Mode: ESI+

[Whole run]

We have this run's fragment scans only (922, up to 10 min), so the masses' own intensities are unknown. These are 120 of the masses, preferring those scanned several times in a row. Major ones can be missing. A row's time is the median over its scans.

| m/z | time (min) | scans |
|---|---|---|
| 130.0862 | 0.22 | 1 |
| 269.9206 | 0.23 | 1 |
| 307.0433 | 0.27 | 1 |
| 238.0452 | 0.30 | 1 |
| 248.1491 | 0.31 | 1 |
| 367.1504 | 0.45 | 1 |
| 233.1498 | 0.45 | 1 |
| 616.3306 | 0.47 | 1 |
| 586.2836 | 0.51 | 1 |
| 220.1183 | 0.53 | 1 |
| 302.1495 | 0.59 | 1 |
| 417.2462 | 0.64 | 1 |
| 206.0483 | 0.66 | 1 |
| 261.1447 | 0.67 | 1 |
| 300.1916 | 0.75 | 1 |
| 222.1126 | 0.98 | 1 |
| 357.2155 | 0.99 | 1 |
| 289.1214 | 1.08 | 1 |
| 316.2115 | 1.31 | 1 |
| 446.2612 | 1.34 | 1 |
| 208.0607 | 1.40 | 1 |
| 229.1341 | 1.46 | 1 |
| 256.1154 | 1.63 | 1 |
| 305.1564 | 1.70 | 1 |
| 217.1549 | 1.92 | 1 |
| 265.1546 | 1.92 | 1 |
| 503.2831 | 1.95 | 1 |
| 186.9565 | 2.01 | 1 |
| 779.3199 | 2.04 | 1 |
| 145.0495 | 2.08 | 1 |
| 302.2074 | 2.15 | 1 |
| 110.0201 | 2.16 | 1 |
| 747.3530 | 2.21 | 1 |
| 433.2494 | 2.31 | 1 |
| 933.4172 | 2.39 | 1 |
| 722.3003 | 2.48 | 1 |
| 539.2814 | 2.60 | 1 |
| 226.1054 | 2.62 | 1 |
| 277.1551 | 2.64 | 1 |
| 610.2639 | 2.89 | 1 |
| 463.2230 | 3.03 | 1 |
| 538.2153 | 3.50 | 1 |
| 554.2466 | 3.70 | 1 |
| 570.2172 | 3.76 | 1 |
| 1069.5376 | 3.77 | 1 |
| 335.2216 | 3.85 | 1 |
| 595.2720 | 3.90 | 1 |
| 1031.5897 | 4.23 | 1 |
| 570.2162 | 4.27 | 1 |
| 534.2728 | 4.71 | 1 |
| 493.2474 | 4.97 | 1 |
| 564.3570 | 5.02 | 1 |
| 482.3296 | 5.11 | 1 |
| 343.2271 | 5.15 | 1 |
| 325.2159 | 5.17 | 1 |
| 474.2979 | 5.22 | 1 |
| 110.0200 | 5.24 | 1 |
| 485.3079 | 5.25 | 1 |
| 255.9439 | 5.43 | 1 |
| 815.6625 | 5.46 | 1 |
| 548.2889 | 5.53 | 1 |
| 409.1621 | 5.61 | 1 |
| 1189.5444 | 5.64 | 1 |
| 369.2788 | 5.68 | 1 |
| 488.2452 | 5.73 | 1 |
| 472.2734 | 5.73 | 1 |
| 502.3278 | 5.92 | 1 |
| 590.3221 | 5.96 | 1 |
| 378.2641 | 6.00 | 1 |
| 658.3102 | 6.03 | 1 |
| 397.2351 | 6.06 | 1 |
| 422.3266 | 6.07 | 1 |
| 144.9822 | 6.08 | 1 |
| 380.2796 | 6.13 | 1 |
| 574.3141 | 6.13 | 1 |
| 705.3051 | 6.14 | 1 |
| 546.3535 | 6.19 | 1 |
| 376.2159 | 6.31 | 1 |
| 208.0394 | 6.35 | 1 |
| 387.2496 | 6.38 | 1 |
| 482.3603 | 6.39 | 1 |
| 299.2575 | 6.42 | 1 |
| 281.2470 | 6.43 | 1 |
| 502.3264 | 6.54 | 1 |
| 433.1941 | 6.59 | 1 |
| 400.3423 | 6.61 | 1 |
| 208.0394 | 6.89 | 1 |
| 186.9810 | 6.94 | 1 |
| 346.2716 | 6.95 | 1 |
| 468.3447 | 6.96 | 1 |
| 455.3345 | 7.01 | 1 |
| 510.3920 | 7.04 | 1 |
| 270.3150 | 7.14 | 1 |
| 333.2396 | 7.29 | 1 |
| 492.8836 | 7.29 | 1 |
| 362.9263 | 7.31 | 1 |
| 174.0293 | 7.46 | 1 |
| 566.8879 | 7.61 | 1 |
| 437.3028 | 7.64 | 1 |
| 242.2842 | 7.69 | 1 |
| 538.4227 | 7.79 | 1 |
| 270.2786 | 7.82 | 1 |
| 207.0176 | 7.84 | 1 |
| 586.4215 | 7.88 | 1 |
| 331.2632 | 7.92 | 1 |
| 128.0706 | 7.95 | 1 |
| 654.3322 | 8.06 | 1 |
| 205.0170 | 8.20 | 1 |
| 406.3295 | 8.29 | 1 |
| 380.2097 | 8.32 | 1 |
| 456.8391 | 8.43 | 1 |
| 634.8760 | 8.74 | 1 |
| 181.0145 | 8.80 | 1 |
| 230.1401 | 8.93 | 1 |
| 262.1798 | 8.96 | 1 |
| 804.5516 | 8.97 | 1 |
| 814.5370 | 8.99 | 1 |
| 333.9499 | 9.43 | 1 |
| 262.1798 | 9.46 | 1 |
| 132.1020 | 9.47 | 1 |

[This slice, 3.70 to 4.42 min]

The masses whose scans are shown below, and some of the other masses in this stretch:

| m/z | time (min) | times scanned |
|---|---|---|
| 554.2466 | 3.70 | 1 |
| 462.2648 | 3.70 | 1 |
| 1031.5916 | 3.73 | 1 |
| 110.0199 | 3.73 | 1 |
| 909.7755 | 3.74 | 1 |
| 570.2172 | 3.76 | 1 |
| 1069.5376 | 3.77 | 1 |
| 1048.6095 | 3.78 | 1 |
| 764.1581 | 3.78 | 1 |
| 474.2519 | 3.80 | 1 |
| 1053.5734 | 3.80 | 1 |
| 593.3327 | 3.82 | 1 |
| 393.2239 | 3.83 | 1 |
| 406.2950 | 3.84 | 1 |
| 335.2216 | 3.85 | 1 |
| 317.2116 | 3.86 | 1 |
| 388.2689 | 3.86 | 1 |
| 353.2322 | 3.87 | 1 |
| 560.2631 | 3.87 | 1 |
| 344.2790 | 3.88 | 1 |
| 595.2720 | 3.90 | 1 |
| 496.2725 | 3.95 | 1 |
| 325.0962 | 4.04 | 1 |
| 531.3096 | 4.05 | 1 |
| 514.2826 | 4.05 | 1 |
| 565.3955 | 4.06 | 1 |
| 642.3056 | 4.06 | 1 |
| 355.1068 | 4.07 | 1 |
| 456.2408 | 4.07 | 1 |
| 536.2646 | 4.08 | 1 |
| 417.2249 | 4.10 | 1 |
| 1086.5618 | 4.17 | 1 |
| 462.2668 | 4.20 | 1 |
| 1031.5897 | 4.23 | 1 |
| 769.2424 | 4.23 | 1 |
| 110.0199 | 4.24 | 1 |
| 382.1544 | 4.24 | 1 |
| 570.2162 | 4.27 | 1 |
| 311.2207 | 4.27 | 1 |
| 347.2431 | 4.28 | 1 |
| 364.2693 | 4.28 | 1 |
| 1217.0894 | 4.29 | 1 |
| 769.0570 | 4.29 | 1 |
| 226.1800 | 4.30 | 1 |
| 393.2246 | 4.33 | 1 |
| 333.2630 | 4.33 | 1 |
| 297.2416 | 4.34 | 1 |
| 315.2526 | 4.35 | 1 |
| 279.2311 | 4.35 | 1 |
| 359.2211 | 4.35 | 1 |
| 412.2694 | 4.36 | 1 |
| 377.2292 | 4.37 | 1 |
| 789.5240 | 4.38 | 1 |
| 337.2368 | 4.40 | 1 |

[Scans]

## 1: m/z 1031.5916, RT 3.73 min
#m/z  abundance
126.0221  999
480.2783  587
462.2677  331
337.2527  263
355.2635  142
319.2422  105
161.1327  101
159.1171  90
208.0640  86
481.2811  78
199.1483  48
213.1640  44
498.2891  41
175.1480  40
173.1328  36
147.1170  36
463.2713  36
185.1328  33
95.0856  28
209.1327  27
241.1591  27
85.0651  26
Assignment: Ion formula C52H91N2O14S2+; adduct and structure open.
Assigned peaks:
  m/z 498.2891 C26H44NO6S+
  m/z 480.2783 C26H42NO5S+
  m/z 462.2677 C26H40NO4S+
  m/z 355.2635 C24H35O2+
  m/z 213.1640 C16H21+
  m/z 208.0640 C7H14NO4S+
  m/z 199.1483 C15H19+
  m/z 161.1327 C12H17+
  m/z 159.1171 C12H15+
  m/z 126.0221 C2H8NO3S+

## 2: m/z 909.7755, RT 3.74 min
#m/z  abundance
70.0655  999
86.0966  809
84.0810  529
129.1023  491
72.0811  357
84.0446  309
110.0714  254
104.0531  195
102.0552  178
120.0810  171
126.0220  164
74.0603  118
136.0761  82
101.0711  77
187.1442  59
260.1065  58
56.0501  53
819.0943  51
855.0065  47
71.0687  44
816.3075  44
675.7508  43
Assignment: Fragments with one fitting formula: 136.0761 C8H10NO+, 129.1023 C6H13N2O+, 120.0810 C8H10N+, 110.0714 C5H8N3+, 102.0552 C4H8NO2+, 101.0711 C4H9N2O+, 86.0966 C5H12N+, 84.0810 C5H10N+, 84.0446 C4H6NO+, 74.0603 C3H8NO+, 72.0811 C4H10N+, 70.0655 C4H8N+, 56.0501 C3H6N+.

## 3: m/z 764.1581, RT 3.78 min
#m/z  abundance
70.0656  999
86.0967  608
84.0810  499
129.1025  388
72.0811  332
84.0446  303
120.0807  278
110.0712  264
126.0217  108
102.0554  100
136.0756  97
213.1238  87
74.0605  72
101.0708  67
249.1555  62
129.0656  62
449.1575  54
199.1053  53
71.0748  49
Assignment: Fragments with one fitting formula: 136.0756 C8H10NO+, 129.1025 C6H13N2O+, 129.0656 C5H9N2O2+, 120.0807 C8H10N+, 110.0712 C5H8N3+, 102.0554 C4H8NO2+, 101.0708 C4H9N2O+, 86.0967 C5H12N+, 84.0810 C5H10N+, 84.0446 C4H6NO+, 74.0605 C3H8NO+, 72.0811 C4H10N+, 70.0656 C4H8N+.

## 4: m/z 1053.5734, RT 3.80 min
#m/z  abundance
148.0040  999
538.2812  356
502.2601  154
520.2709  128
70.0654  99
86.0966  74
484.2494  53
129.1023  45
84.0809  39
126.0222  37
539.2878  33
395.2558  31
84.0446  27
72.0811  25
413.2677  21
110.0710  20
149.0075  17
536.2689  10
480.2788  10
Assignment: Ion formula C52H90N2NaO14S2+; adduct and structure open.
Assigned peaks:
  m/z 129.1023 C6H13N2O+
  m/z 86.0966 C5H12N+
  m/z 70.0654 C4H8N+
Structure candidates for C26H45NO7S [2M+Na]+, most likely first:
  taurohyocholic acid, CC(CCC(=O)NCCS(=O)(=O)O)C1CCC2C3C(O)C(O)C4CC(O)CCC4(C)C3CCC12C 13%
  Taurocholic acid, CC(CCC(=O)NCCS(=O)(=O)O)C1CCC2C3C(O)CC4CC(O)CCC4(C)C3CC(O)C12C 7%
  not listed 80%

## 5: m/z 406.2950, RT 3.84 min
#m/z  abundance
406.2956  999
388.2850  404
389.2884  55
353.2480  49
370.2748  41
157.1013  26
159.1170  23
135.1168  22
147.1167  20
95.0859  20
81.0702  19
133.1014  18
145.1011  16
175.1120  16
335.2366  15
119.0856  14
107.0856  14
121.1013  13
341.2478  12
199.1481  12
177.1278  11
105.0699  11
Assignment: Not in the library, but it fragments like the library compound (COC(=O)CCC(C)C1CCC2C3CC(=O)C4CC(O)CCC4(C)C3CCC12C) offset by +0.9952 = +N -CH. Ion C24H40NO4+, neutral C24H39NO4. The formula is firmer than the structure.
Assigned peaks:
  m/z 406.2956 C24H40NO4+ (precursor)
  m/z 388.2850 C24H38NO3+ (H2O lost)
  m/z 370.2748 C24H36NO2+ (2 H2O lost)
  m/z 199.1481 C15H19+
  m/z 177.1278 C12H17O+
  m/z 175.1120 C12H15O+
  m/z 159.1170 C12H15+
  m/z 157.1013 C12H13+
  m/z 147.1167 C11H15+
  m/z 145.1011 C11H13+
  m/z 135.1168 C10H15+
  m/z 133.1014 C10H13+
  m/z 121.1013 C9H13+
  m/z 119.0856 C9H11+
  m/z 107.0856 C8H11+
  m/z 105.0699 C8H9+
  m/z 95.0859 C7H11+
  m/z 81.0702 C6H9+

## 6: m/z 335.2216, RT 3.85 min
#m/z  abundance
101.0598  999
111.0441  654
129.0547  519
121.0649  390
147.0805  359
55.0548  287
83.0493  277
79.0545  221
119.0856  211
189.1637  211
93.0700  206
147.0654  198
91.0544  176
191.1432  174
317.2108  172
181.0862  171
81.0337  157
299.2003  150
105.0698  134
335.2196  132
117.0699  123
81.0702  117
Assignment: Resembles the [M+H]+ spectrum of a known compound (CCC=CCC(O)C=CC1C(O)CC2OC(=CCCCC(=O)O)CC21, m/z 351.2166); the precursor differs by -O. Formula C20H30O4, [M+H]+. The scaffold is a hypothesis.
Assigned peaks:
  m/z 335.2196 C20H31O4+ (precursor)
  m/z 317.2108 C20H29O3+ (H2O lost)
  m/z 299.2003 C20H27O2+ (2 H2O lost)
  m/z 181.0862 C10H13O3+ (C10H18O lost)
  m/z 147.0805 C10H11O+ (C10H20O3 lost)
  m/z 147.0654 C6H11O4+ (C14H20 lost)
  m/z 129.0547 C6H9O3+
  m/z 121.0649 C8H9O+
  m/z 119.0856 C9H11+
  m/z 117.0699 C9H9+
  m/z 111.0441 C6H7O2+
  m/z 105.0698 C8H9+
  m/z 101.0598 C5H9O2+
  m/z 93.0700 C7H9+
  m/z 91.0544 C7H7+
  m/z 83.0493 C5H7O+
  m/z 81.0702 C6H9+
  m/z 79.0545 C6H7+
  m/z 55.0548 C4H7+

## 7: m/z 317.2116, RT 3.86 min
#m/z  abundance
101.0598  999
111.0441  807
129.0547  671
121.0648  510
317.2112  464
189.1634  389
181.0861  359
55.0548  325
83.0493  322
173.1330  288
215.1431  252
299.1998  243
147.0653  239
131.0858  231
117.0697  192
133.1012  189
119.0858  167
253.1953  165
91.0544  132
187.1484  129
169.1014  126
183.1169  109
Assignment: Comes out with scan 6, and together they fit one molecule, C20H30O4, as [M+H]+ there and [M+H-H2O]+ here. The ion is then C20H29O3+.
Assigned peaks:
  m/z 317.2112 C20H29O3+ (precursor)
  m/z 299.1998 C20H27O2+ (H2O lost)
  m/z 187.1484 C14H19+ (C6H10O3 lost)
  m/z 181.0861 C10H13O3+ (C10H16 lost)
  m/z 169.1014 C13H13+ (C7H16O3 lost)
  m/z 131.0858 C10H11+ (C10H18O3 lost)
  m/z 129.0547 C6H9O3+ (C14H20 lost)
  m/z 121.0648 C8H9O+ (C12H20O2 lost)
  m/z 119.0858 C9H11+ (C11H18O3 lost)
  m/z 117.0697 C9H9+
  m/z 111.0441 C6H7O2+
  m/z 101.0598 C5H9O2+
  m/z 91.0544 C7H7+
  m/z 83.0493 C5H7O+
  m/z 55.0548 C4H7+

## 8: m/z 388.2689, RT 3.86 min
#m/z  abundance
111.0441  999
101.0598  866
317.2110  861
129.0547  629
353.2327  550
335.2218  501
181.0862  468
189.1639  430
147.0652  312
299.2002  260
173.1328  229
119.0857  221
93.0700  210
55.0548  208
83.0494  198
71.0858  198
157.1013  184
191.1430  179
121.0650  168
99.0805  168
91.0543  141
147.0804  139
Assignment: Tentatively 6-keto-PGF1a, CCCCCC(O)C=CC1C(O)CC(O)C1CC(=O)CCCCC(=O)O (C20H34O6, [M+NH4]+).
Assigned peaks:
  m/z 353.2327 C20H33O5+ (H2O + NH3 lost)
  m/z 335.2218 C20H31O4+ (2 H2O + NH3 lost)
  m/z 317.2110 C20H29O3+
  m/z 299.2002 C20H27O2+
  m/z 191.1430 C13H19O+
  m/z 189.1639 C14H21+
  m/z 181.0862 C10H13O3+
  m/z 173.1328 C13H17+
  m/z 157.1013 C12H13+
  m/z 147.0804 C10H11O+
  m/z 147.0652 C6H11O4+
  m/z 129.0547 C6H9O3+
  m/z 121.0650 C8H9O+
  m/z 119.0857 C9H11+
  m/z 111.0441 C6H7O2+
  m/z 101.0598 C5H9O2+
  m/z 99.0805 C6H11O+
  m/z 93.0700 C7H9+
  m/z 91.0543 C7H7+
  m/z 83.0494 C5H7O+
  m/z 71.0858 C5H11+
  m/z 55.0548 C4H7+
Structure candidates for C20H34O6 [M+NH4]+, most likely first:
  6-keto-PGF1a, CCCCCC(O)C=CC1C(O)CC(O)C1CC(=O)CCCCC(=O)O 60%
  CCCCCC(O)C=CC1C(O)CC2OC(C(O)CCCC(=O)O)CC21 5%
  CCCCCC=CCC(O)C=CC(O)C1CC(O)C(CCCC(=O)O)O1 4%
  not listed 31%

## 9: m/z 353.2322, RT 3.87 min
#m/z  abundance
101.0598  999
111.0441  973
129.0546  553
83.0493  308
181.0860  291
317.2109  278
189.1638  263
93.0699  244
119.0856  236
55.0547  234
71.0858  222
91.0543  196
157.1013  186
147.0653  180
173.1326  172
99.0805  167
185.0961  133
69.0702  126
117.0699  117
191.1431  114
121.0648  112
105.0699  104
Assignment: Appears at about the same time as scan 8, and together they fit one molecule, C20H34O6, as [M+NH4]+ there and [M+H-H2O]+ here. So this ion is probably C20H33O5+.
Assigned peaks:
  m/z 317.2109 C20H29O3+ (2 H2O lost)
  m/z 191.1431 C13H19O+ (C7H14O4 lost)
  m/z 189.1638 C14H21+ (C6H12O5 lost)
  m/z 185.0961 C13H13O+
  m/z 181.0860 C10H13O3+ (C10H20O2 lost)
  m/z 173.1326 C13H17+ (C7H16O5 lost)
  m/z 157.1013 C12H13+
  m/z 147.0653 C6H11O4+
  m/z 129.0546 C6H9O3+
  m/z 121.0648 C8H9O+
  m/z 119.0856 C9H11+
  m/z 117.0699 C9H9+
  m/z 111.0441 C6H7O2+
  m/z 105.0699 C8H9+
  m/z 101.0598 C5H9O2+
  m/z 99.0805 C6H11O+
  m/z 93.0699 C7H9+
  m/z 91.0543 C7H7+
  m/z 83.0493 C5H7O+
  m/z 71.0858 C5H11+
  m/z 69.0702 C5H9+
  m/z 55.0547 C4H7+

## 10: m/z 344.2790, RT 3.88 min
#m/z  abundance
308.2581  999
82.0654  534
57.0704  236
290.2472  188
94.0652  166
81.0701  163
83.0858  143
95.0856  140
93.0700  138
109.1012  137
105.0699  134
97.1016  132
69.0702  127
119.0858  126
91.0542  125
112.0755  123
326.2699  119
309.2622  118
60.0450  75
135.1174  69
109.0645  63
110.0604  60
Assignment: Ion formula C19H38NO4+; adduct and structure open.
Assigned peaks:
  m/z 326.2699 C19H36NO3+ (H2O lost)
  m/z 308.2581 C19H34NO2+ (2 H2O lost)
  m/z 290.2472 C19H32NO+ (3 H2O lost)
  m/z 135.1174 C10H15+
  m/z 119.0858 C9H11+
  m/z 112.0755 C6H10NO+
  m/z 110.0604 C6H8NO+
  m/z 109.1012 C8H13+
  m/z 109.0645 C7H9O+
  m/z 105.0699 C8H9+
  m/z 97.1016 C7H13+
  m/z 95.0856 C7H11+
  m/z 94.0652 C6H8N+
  m/z 93.0700 C7H9+
  m/z 91.0542 C7H7+
  m/z 83.0858 C6H11+
  m/z 82.0654 C5H8N+
  m/z 81.0701 C6H9+
  m/z 69.0702 C5H9+
  m/z 60.0450 C2H6NO+
  m/z 57.0704 C4H9+

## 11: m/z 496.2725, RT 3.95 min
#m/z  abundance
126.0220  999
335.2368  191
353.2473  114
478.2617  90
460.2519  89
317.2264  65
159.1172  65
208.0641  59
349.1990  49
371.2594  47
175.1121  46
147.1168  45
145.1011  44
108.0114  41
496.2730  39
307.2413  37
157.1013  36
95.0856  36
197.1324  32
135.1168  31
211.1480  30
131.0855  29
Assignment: Ion C26H42NO6S+, likely [M+H]+ of C26H41NO6S; structure open.
Assigned peaks:
  m/z 496.2730 C26H42NO6S+ (precursor)
  m/z 478.2617 C26H40NO5S+ (H2O lost)
  m/z 460.2519 C26H38NO4S+ (2 H2O lost)
  m/z 371.2594 C24H35O3+ (C2H7NO3S lost)
  m/z 353.2473 C24H33O2+
  m/z 349.1990 C24H29S+
  m/z 335.2368 C24H31O+
  m/z 317.2264 C24H29+
  m/z 208.0641 C7H14NO4S+
  m/z 175.1121 C12H15O+
  m/z 159.1172 C12H15+
  m/z 147.1168 C11H15+
  m/z 145.1011 C11H13+
  m/z 126.0220 C2H8NO3S+
  m/z 108.0114 C2H6NO2S+

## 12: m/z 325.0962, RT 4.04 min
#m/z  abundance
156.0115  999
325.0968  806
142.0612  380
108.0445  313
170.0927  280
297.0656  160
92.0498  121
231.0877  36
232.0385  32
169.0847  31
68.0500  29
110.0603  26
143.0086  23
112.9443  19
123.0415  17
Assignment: Level 3: related to the [M+H]+ ion of sulfacytine, CCn1ccc(NS(=O)(=O)c2ccc(N)cc2)nc1=O, with +CH2O (+30.0106 Da). Likely C13H16N4O4S, observed as [M+H]+. Treat the relationship as a lead only.
Assigned peaks:
  m/z 325.0968 C13H17N4O4S+ (precursor)
  m/z 170.0927 C7H12N3O2+ (C6H5NO2S lost)
  m/z 156.0115 C6H6NO2S+ (C7H11N3O2 lost)
  m/z 142.0612 C5H8N3O2+ (C8H9NO2S lost)
  m/z 110.0603 C6H8NO+
  m/z 108.0445 C6H6NO+
  m/z 92.0498 C6H6N+
  m/z 68.0500 C4H6N+

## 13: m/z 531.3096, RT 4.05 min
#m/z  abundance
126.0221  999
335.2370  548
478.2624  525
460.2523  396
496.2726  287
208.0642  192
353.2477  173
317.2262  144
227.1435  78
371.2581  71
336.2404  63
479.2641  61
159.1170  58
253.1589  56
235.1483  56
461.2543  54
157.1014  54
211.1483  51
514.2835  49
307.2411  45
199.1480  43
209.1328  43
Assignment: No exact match. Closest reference: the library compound, CC(CCC(=O)O)C1CCC2C3C(O)CC4CC(NCCS(=O)(=O)O)CCC4(C)C3CC(O)C12C ([M+NH4]+ 533.3255), shifted by -2.0157 (-H2). That gives C26H43NO7S ([M+NH4]+). Treat the relationship as a lead only.
Assigned peaks:
  m/z 514.2835 C26H44NO7S+ (NH3 lost)
  m/z 496.2726 C26H42NO6S+ (H2O + NH3 lost)
  m/z 478.2624 C26H40NO5S+ (2 H2O + NH3 lost)
  m/z 460.2523 C26H38NO4S+
  m/z 227.1435 C16H19O+
  m/z 211.1483 C16H19+
  m/z 199.1480 C15H19+
  m/z 159.1170 C12H15+
  m/z 157.1014 C12H13+
  m/z 126.0221 C2H8NO3S+

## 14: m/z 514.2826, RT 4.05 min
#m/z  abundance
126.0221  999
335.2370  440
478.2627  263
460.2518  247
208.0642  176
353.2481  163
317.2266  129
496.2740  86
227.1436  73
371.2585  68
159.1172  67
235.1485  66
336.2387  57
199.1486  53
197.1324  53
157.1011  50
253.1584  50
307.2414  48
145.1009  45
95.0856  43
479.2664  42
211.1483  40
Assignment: Appears at about the same time as scan 13, and the two masses fit one molecule, C26H43NO7S, as [M+NH4]+ there and [M+H]+ here. Tentatively 7-oxo-taurodeoxycholate, CC(CCC(=O)NCCS(=O)(=O)O)C1CCC2C3C(=O)CC4CC(O)CCC4(C)C3CC(O)C12C (C26H43NO7S, [M+H]+).
Assigned peaks:
  m/z 496.2740 C26H42NO6S+ (H2O lost)
  m/z 478.2627 C26H40NO5S+ (2 H2O lost)
  m/z 460.2518 C26H38NO4S+ (3 H2O lost)
  m/z 371.2585 C24H35O3+
  m/z 353.2481 C24H33O2+
  m/z 335.2370 C24H31O+
  m/z 317.2266 C24H29+
  m/z 307.2414 C23H31+
  m/z 253.1584 C18H21O+
  m/z 235.1485 C18H19+
  m/z 227.1436 C16H19O+
  m/z 211.1483 C16H19+
  m/z 208.0642 C7H14NO4S+
  m/z 199.1486 C15H19+
  m/z 197.1324 C15H17+
  m/z 159.1172 C12H15+
  m/z 157.1011 C12H13+
  m/z 145.1009 C11H13+
  m/z 126.0221 C2H8NO3S+
  m/z 95.0856 C7H11+
Structure candidates for C26H43NO7S [M+H]+, most likely first:
  7-oxo-taurodeoxycholate, CC(CCC(=O)NCCS(=O)(=O)O)C1CCC2C3C(=O)CC4CC(O)CCC4(C)C3CC(O)C12C 53%
  not listed 47%

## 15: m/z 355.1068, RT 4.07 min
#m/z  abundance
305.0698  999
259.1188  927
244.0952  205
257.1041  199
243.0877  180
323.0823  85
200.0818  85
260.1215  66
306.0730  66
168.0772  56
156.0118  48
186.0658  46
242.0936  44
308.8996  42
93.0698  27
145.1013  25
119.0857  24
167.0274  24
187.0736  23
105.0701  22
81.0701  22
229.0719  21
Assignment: Ion C14H19N4O5S+, likely [M+H]+ of C14H18N4O5S; structure open.
Assigned peaks:
  m/z 323.0823 C13H15N4O4S+ (CH4O lost)
  m/z 305.0698 C13H13N4O3S+
  m/z 259.1188 C13H15N4O2+ (CH4O3S lost)
  m/z 257.1041 C13H13N4O2+
  m/z 244.0952 C12H12N4O2+•
  m/z 243.0877 C12H11N4O2+
  m/z 242.0936 C13H12N3O2+
  m/z 200.0818 C11H10N3O+ (C3H9NO4S lost)
  m/z 186.0658 C10H8N3O+ (C4H11NO4S lost)
  m/z 168.0772 C7H10N3O2+ (C7H9NO3S lost)
  m/z 156.0118 C6H6NO2S+ (C8H13N3O3 lost)

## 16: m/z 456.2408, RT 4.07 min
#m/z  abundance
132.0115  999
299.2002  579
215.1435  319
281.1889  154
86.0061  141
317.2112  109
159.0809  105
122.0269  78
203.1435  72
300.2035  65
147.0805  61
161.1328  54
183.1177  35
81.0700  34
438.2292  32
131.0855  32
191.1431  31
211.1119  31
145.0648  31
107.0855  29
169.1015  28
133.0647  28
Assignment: Ion C23H38NO6S+, likely [M+H]+ of C23H37NO6S; structure open.
Assigned peaks:
  m/z 317.2112 C20H29O3+ (C3H9NO3S lost)
  m/z 299.2002 C20H27O2+
  m/z 215.1435 C15H19O+
  m/z 203.1435 C14H19O+
  m/z 161.1328 C12H17+
  m/z 159.0809 C11H11O+
  m/z 147.0805 C10H11O+
  m/z 132.0115 C4H6NO2S+
  m/z 122.0269 C3H8NO2S+
  m/z 86.0061 C3H4NS+
Structure candidates for C23H37NO6S [M+H]+, most likely first:
  CCCCCC(O)C=CC1C(SCC(N)C(=O)O)CC(=O)C1CC=CCCCC(=O)O (in silico) 9%
  20-Hydroxy-leukotriene E4, NC(CSC(C=CC=CC=CCC=CCCCCCO)C(O)CCCC(=O)O)C(=O)O 4%
  Lipoxin E4, CCCCCC(O)C=CC=CC=CC=CC(SCC(N)C(=O)O)C(O)CCCC(=O)O 3%
  not listed 84%

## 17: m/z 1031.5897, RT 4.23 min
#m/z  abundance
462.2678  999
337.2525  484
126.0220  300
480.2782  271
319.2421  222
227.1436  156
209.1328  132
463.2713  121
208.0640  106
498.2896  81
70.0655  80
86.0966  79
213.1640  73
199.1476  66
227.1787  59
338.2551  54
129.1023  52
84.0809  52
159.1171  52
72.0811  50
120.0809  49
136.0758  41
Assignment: Ion formula C52H91N2O14S2+; adduct and structure open.
Assigned peaks:
  m/z 480.2782 C26H42NO5S+
  m/z 462.2678 C26H40NO4S+
  m/z 227.1787 C17H23+
  m/z 227.1436 C16H19O+
  m/z 213.1640 C16H21+
  m/z 208.0640 C7H14NO4S+
  m/z 199.1476 C15H19+
  m/z 159.1171 C12H15+
  m/z 136.0758 C8H10NO+
  m/z 129.1023 C6H13N2O+
  m/z 126.0220 C2H8NO3S+
  m/z 120.0809 C8H10N+
  m/z 86.0966 C5H12N+
  m/z 84.0809 C5H10N+
  m/z 72.0811 C4H10N+
  m/z 70.0655 C4H8N+

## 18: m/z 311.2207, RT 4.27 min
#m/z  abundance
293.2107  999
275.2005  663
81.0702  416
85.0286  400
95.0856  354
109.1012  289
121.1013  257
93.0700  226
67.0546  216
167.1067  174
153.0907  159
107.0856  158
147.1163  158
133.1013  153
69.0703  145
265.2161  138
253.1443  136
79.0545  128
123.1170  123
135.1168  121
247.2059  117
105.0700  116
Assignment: Ion formula C18H31O4+; adduct and structure open.
Assigned peaks:
  m/z 293.2107 C18H29O3+ (H2O lost)
  m/z 275.2005 C18H27O2+ (2 H2O lost)
  m/z 265.2161 C17H29O2+ (CH2O2 lost)
  m/z 253.1443 C14H21O4+ (C4H10 lost)
  m/z 247.2059 C17H27O+ (CH2O2 + H2O lost)
  m/z 167.1067 C10H15O2+ (C8H16O2 lost)
  m/z 153.0907 C9H13O2+ (C9H18O2 lost)
  m/z 147.1163 C11H15+ (C7H16O4 lost)
  m/z 135.1168 C10H15+ (C8H16O4 lost)
  m/z 133.1013 C10H13+ (C8H18O4 lost)
  m/z 123.1170 C9H15+ (C9H16O4 lost)
  m/z 121.1013 C9H13+ (C9H18O4 lost)
  m/z 109.1012 C8H13+
  m/z 107.0856 C8H11+
  m/z 105.0700 C8H9+
  m/z 95.0856 C7H11+
  m/z 93.0700 C7H9+
  m/z 85.0286 C4H5O2+
  m/z 81.0702 C6H9+
  m/z 79.0545 C6H7+
  m/z 69.0703 C5H9+
  m/z 67.0546 C5H7+

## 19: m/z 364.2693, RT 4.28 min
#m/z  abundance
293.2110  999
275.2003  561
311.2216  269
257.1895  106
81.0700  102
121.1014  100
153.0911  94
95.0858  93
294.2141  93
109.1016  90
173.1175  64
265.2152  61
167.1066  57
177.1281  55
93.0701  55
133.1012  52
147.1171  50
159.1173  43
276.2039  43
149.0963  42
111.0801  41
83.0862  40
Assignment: Ion C18H38NO6+, likely [M+NH4]+ of C18H34O6; structure open.
Assigned peaks:
  m/z 311.2216 C18H31O4+ (2 H2O + NH3 lost)
  m/z 293.2110 C18H29O3+
  m/z 275.2003 C18H27O2+
  m/z 177.1281 C12H17O+
  m/z 173.1175 C9H17O3+ (C9H21NO3 lost)
  m/z 167.1066 C10H15O2+
  m/z 159.1173 C12H15+
  m/z 153.0911 C9H13O2+
  m/z 149.0963 C10H13O+
  m/z 147.1171 C11H15+
  m/z 133.1012 C10H13+
  m/z 121.1014 C9H13+
  m/z 111.0801 C7H11O+
  m/z 109.1016 C8H13+
  m/z 95.0858 C7H11+
  m/z 93.0701 C7H9+
  m/z 83.0862 C6H11+
  m/z 81.0700 C6H9+
Structure candidates for C18H34O6 [M+NH4]+, most likely first:
  Phloionic acid, O=C(O)CCCCCCCC(O)C(O)CCCCCCCC(=O)O 46%
  not listed 54%

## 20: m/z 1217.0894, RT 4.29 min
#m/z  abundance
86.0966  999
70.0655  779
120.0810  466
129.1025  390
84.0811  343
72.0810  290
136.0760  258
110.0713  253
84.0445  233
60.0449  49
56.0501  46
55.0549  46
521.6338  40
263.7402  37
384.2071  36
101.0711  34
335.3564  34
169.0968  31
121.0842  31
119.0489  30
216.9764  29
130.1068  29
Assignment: Fragments with one fitting formula: 136.0760 C8H10NO+, 129.1025 C6H13N2O+, 120.0810 C8H10N+, 110.0713 C5H8N3+, 86.0966 C5H12N+, 84.0811 C5H10N+, 84.0445 C4H6NO+, 72.0810 C4H10N+, 70.0655 C4H8N+.

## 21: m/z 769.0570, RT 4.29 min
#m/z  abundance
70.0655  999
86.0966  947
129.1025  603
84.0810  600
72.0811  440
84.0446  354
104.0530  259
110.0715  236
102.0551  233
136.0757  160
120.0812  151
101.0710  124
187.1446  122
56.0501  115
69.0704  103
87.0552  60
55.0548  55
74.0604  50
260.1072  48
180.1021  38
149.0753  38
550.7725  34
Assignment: Fragments with one fitting formula: 136.0757 C8H10NO+, 129.1025 C6H13N2O+, 120.0812 C8H10N+, 110.0715 C5H8N3+, 102.0551 C4H8NO2+, 101.0710 C4H9N2O+, 87.0552 C3H7N2O+, 86.0966 C5H12N+, 84.0810 C5H10N+, 84.0446 C4H6NO+, 72.0811 C4H10N+, 70.0655 C4H8N+, 69.0704 C5H9+, 56.0501 C3H6N+, 55.0548 C4H7+.

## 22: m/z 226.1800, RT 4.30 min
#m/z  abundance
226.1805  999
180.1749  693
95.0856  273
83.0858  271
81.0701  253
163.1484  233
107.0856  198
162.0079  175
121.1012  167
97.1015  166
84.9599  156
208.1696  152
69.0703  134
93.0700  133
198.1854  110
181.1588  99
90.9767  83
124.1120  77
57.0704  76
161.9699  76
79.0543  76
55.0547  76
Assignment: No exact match. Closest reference: FA 13:1;O2 ([M+H-H2O]+ 227.1642), shifted by -0.9840 (+HN -O). That gives C13H24NO2+. The link is tentative.
Assigned peaks:
  m/z 226.1805 C13H24NO2+ (precursor)
  m/z 181.1588 C12H21O+ (CH3NO lost)
  m/z 180.1749 C12H22N+ (CH2O2 lost)
  m/z 163.1484 C12H19+ (CH5NO2 lost)
  m/z 124.1120 C8H14N+ (C5H10O2 lost)
  m/z 121.1012 C9H13+ (C4H11NO2 lost)
  m/z 107.0856 C8H11+ (C5H13NO2 lost)
  m/z 97.1015 C7H13+ (C6H11NO2 lost)
  m/z 95.0856 C7H11+ (C6H13NO2 lost)
  m/z 93.0700 C7H9+ (C6H15NO2 lost)
  m/z 83.0858 C6H11+ (C7H13NO2 lost)
  m/z 81.0701 C6H9+ (C7H15NO2 lost)
  m/z 79.0543 C6H7+ (C7H17NO2 lost)
  m/z 69.0703 C5H9+ (C8H15NO2 lost)
  m/z 57.0704 C4H9+ (C9H15NO2 lost)
  m/z 55.0547 C4H7+ (C9H17NO2 lost)

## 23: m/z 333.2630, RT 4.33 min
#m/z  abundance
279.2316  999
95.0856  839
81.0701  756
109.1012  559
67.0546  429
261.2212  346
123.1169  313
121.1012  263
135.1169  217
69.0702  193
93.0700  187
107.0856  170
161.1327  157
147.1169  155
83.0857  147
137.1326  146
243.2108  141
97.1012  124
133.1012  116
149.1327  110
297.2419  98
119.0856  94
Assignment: Ion C18H37O5+, likely [M+H]+ of C18H36O5; structure open.
Assigned peaks:
  m/z 297.2419 C18H33O3+ (2 H2O lost)
  m/z 279.2316 C18H31O2+ (3 H2O lost)
  m/z 261.2212 C18H29O+
  m/z 243.2108 C18H27+
  m/z 161.1327 C12H17+
  m/z 149.1327 C11H17+
  m/z 147.1169 C11H15+
  m/z 137.1326 C10H17+
  m/z 135.1169 C10H15+
  m/z 133.1012 C10H13+
  m/z 123.1169 C9H15+
  m/z 121.1012 C9H13+
  m/z 119.0856 C9H11+
  m/z 109.1012 C8H13+
  m/z 107.0856 C8H11+
  m/z 97.1012 C7H13+
  m/z 95.0856 C7H11+
  m/z 93.0700 C7H9+
  m/z 83.0857 C6H11+
  m/z 81.0701 C6H9+
  m/z 69.0702 C5H9+
  m/z 67.0546 C5H7+
Structure candidates for C18H36O5 [M+H]+, most likely first:
  CCCCCC(O)C(O)CC(O)CCCCCCCCC(=O)O (in silico) 5%
  9,10,13-trihydroxystearic acid, CCCCCC(O)CCC(O)C(O)CCCCCCCC(=O)O 4%
  9,12,13-trihydroxyoctadecanoic acid, CCCCCC(O)C(O)CCC(O)CCCCCCCC(=O)O (in silico) 3%
  not listed 88%

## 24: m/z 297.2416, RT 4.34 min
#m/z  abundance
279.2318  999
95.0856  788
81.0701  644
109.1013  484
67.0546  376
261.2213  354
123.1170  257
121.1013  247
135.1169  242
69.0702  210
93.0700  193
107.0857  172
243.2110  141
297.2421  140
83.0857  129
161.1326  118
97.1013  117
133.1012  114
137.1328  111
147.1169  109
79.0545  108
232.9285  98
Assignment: Appears at about the same time as scan 23, and together they fit one molecule, C18H36O5, as [M+H]+ there and [M+H-2H2O]+ here. That would make the ion C18H33O3+.
Assigned peaks:
  m/z 297.2421 C18H33O3+ (precursor)
  m/z 279.2318 C18H31O2+ (H2O lost)
  m/z 261.2213 C18H29O+ (2 H2O lost)
  m/z 243.2110 C18H27+ (3 H2O lost)
  m/z 161.1326 C12H17+
  m/z 147.1169 C11H15+
  m/z 137.1328 C10H17+ (C8H16O3 lost)
  m/z 135.1169 C10H15+ (C8H18O3 lost)
  m/z 133.1012 C10H13+
  m/z 123.1170 C9H15+ (C9H18O3 lost)
  m/z 121.1013 C9H13+ (C9H20O3 lost)
  m/z 109.1013 C8H13+ (C10H20O3 lost)
  m/z 107.0857 C8H11+ (C10H22O3 lost)
  m/z 97.1013 C7H13+
  m/z 95.0856 C7H11+
  m/z 93.0700 C7H9+
  m/z 83.0857 C6H11+
  m/z 81.0701 C6H9+
  m/z 79.0545 C6H7+
  m/z 69.0702 C5H9+
  m/z 67.0546 C5H7+

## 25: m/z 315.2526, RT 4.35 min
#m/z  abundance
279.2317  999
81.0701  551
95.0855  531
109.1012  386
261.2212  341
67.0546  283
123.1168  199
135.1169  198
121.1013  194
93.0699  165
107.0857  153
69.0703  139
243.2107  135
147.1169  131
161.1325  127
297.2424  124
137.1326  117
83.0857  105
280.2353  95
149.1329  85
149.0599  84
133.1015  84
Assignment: Appears at about the same time as scan 23, and together they fit one molecule, C18H36O5, as [M+H]+ there and [M+H-H2O]+ here. So this ion is probably C18H35O4+.
Assigned peaks:
  m/z 297.2424 C18H33O3+ (H2O lost)
  m/z 279.2317 C18H31O2+ (2 H2O lost)
  m/z 261.2212 C18H29O+ (3 H2O lost)
  m/z 243.2107 C18H27+
  m/z 161.1325 C12H17+
  m/z 149.1329 C11H17+
  m/z 147.1169 C11H15+
  m/z 137.1326 C10H17+ (C8H18O4 lost)
  m/z 135.1169 C10H15+
  m/z 133.1015 C10H13+
  m/z 123.1168 C9H15+ (C9H20O4 lost)
  m/z 121.1013 C9H13+
  m/z 109.1012 C8H13+
  m/z 107.0857 C8H11+
  m/z 95.0855 C7H11+
  m/z 93.0699 C7H9+
  m/z 83.0857 C6H11+
  m/z 81.0701 C6H9+
  m/z 69.0703 C5H9+
  m/z 67.0546 C5H7+
Structure candidates for C18H34O4 [M+H]+, most likely first:
  18-hydroxy-(9,10)-epoxy-octadecanoate, O=C(O)CCCCCCCC1OC1CCCCCCCCO 10%
  not listed 90%

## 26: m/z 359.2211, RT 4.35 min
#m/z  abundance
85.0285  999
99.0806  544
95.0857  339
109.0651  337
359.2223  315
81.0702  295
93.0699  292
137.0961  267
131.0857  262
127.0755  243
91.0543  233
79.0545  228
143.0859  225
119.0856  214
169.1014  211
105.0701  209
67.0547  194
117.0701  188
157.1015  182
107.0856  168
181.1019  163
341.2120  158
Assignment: Ion formula C22H31O4+; adduct and structure open.
Assigned peaks:
  m/z 359.2223 C22H31O4+ (precursor)
  m/z 341.2120 C22H29O3+ (H2O lost)
  m/z 181.1019 C14H13+ (C8H18O4 lost)
  m/z 169.1014 C13H13+ (C9H18O4 lost)
  m/z 157.1015 C12H13+
  m/z 143.0859 C11H11+
  m/z 137.0961 C9H13O+
  m/z 131.0857 C10H11+
  m/z 127.0755 C7H11O2+
  m/z 119.0856 C9H11+
  m/z 117.0701 C9H9+
  m/z 109.0651 C7H9O+
  m/z 107.0856 C8H11+
  m/z 105.0701 C8H9+
  m/z 99.0806 C6H11O+
  m/z 95.0857 C7H11+
  m/z 93.0699 C7H9+
  m/z 91.0543 C7H7+
  m/z 85.0285 C4H5O2+
  m/z 81.0702 C6H9+
  m/z 79.0545 C6H7+
  m/z 67.0547 C5H7+

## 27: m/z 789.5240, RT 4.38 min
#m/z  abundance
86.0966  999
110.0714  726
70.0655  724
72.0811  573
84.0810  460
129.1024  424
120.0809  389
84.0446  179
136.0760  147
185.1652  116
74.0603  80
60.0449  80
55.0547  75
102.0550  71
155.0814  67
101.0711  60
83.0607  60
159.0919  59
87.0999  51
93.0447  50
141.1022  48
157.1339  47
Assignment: Fragments with one fitting formula: 159.0919 C10H11N2+, 136.0760 C8H10NO+, 129.1024 C6H13N2O+, 120.0809 C8H10N+, 110.0714 C5H8N3+, 102.0550 C4H8NO2+, 101.0711 C4H9N2O+, 86.0966 C5H12N+, 84.0810 C5H10N+, 84.0446 C4H6NO+, 83.0607 C4H7N2+, 74.0603 C3H8NO+, 72.0811 C4H10N+, 70.0655 C4H8N+, 60.0449 C2H6NO+, 55.0547 C4H7+.

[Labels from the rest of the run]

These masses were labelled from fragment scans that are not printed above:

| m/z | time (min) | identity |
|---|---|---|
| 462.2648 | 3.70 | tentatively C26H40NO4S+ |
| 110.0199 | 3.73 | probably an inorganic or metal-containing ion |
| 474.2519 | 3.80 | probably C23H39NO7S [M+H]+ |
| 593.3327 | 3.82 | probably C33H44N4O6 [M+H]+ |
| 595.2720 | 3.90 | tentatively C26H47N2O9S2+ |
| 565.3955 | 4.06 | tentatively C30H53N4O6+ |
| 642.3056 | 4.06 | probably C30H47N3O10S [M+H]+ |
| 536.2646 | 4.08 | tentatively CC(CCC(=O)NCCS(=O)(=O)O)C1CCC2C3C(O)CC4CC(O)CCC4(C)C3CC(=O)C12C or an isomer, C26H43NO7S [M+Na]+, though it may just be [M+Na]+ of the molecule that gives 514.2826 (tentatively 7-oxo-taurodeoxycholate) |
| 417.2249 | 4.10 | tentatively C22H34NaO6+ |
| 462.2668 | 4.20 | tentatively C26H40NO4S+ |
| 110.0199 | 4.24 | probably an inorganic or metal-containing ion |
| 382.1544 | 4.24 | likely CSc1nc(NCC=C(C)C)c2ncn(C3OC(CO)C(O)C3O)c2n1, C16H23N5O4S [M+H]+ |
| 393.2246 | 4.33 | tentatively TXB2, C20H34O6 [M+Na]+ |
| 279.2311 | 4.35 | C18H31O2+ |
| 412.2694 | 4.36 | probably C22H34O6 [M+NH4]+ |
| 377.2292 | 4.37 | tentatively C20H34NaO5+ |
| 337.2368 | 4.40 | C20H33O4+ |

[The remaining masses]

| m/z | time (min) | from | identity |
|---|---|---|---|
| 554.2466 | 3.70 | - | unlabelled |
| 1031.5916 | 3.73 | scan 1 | C52H91N2O14S2+ |
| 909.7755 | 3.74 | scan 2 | unlabelled |
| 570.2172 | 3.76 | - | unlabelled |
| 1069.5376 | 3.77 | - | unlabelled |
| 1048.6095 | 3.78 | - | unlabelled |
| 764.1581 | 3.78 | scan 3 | unlabelled |
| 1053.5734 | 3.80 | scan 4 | C52H90N2NaO14S2+ |
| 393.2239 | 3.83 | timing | probably [M+Na]+ of the molecule that gives 388.2689 (tentatively 6-keto-PGF1a) |
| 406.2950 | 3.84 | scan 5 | C24H40NO4+ |
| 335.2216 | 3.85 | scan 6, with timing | probably [M+H-2H2O]+ of the molecule that gives 388.2689 (tentatively 6-keto-PGF1a) |
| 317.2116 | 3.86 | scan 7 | probably C20H28O3 [M+H]+ |
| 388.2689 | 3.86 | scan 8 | tentatively 6-keto-PGF1a, C20H34O6 [M+NH4]+ |
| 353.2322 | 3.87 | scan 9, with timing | probably [M+H-H2O]+ of the molecule that gives 388.2689 (tentatively 6-keto-PGF1a) |
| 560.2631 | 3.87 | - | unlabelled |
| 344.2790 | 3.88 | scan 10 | C19H38NO4+ |
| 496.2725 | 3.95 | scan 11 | probably C26H41NO6S [M+H]+ |
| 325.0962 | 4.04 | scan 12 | probably C13H16N4O4S [M+H]+ |
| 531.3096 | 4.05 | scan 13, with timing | probably [M+NH4]+ of the molecule that gives 514.2826 (tentatively 7-oxo-taurodeoxycholate) |
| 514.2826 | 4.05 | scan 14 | tentatively 7-oxo-taurodeoxycholate, C26H43NO7S [M+H]+ |
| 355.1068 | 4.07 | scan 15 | probably C14H18N4O5S [M+H]+ |
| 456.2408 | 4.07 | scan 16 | probably C23H37NO6S [M+H]+ |
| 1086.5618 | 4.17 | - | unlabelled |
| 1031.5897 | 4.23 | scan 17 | C52H91N2O14S2+ |
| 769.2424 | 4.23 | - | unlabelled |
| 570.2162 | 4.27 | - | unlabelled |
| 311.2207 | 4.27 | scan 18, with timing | probably [M+H-2H2O]+ of the molecule that gives 364.2693 (C18H34O6) |
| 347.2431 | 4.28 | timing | probably [M+H]+ of the molecule that gives 364.2693 (C18H34O6) |
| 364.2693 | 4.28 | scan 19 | probably C18H34O6 [M+NH4]+ |
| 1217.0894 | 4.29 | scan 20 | unlabelled |
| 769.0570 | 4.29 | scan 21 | unlabelled |
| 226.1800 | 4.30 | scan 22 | C13H24NO2+ |
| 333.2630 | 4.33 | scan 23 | probably C18H36O5 [M+H]+ |
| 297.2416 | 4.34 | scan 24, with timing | probably [M+H-2H2O]+ of the molecule that gives 333.2630 (C18H36O5) |
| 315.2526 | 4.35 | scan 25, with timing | probably [M+H-H2O]+ of the molecule that gives 333.2630 (C18H36O5) |
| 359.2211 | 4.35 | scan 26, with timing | probably [M+H-2H2O]+ of the molecule that gives 412.2694 (C22H34O6) |
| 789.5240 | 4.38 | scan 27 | unlabelled |

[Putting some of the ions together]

- At 3.86 min, 4 masses probably come from one molecule, tentatively 6-keto-PGF1a (C20H34O6): 388.2689 [M+NH4]+, 393.2239 [M+Na]+, 353.2322 [M+H-H2O]+ and 335.2216 [M+H-2H2O]+.
- At 4.05 min, 2 masses probably come from one molecule, tentatively 7-oxo-taurodeoxycholate (C26H43NO7S): 514.2826 [M+H]+ and 531.3096 [M+NH4]+.
- At 4.28 min, 3 masses probably come from one molecule, C18H34O6: 364.2693 [M+NH4]+, 347.2431 [M+H]+ and 311.2207 [M+H-2H2O]+.
- At 4.33 min, 3 masses probably come from one molecule, C18H36O5: 333.2630 [M+H]+, 315.2526 [M+H-H2O]+ and 297.2416 [M+H-2H2O]+.
- At 4.36 min, 2 masses probably come from one molecule, C22H34O6: 412.2694 [M+NH4]+ and 359.2211 [M+H-2H2O]+.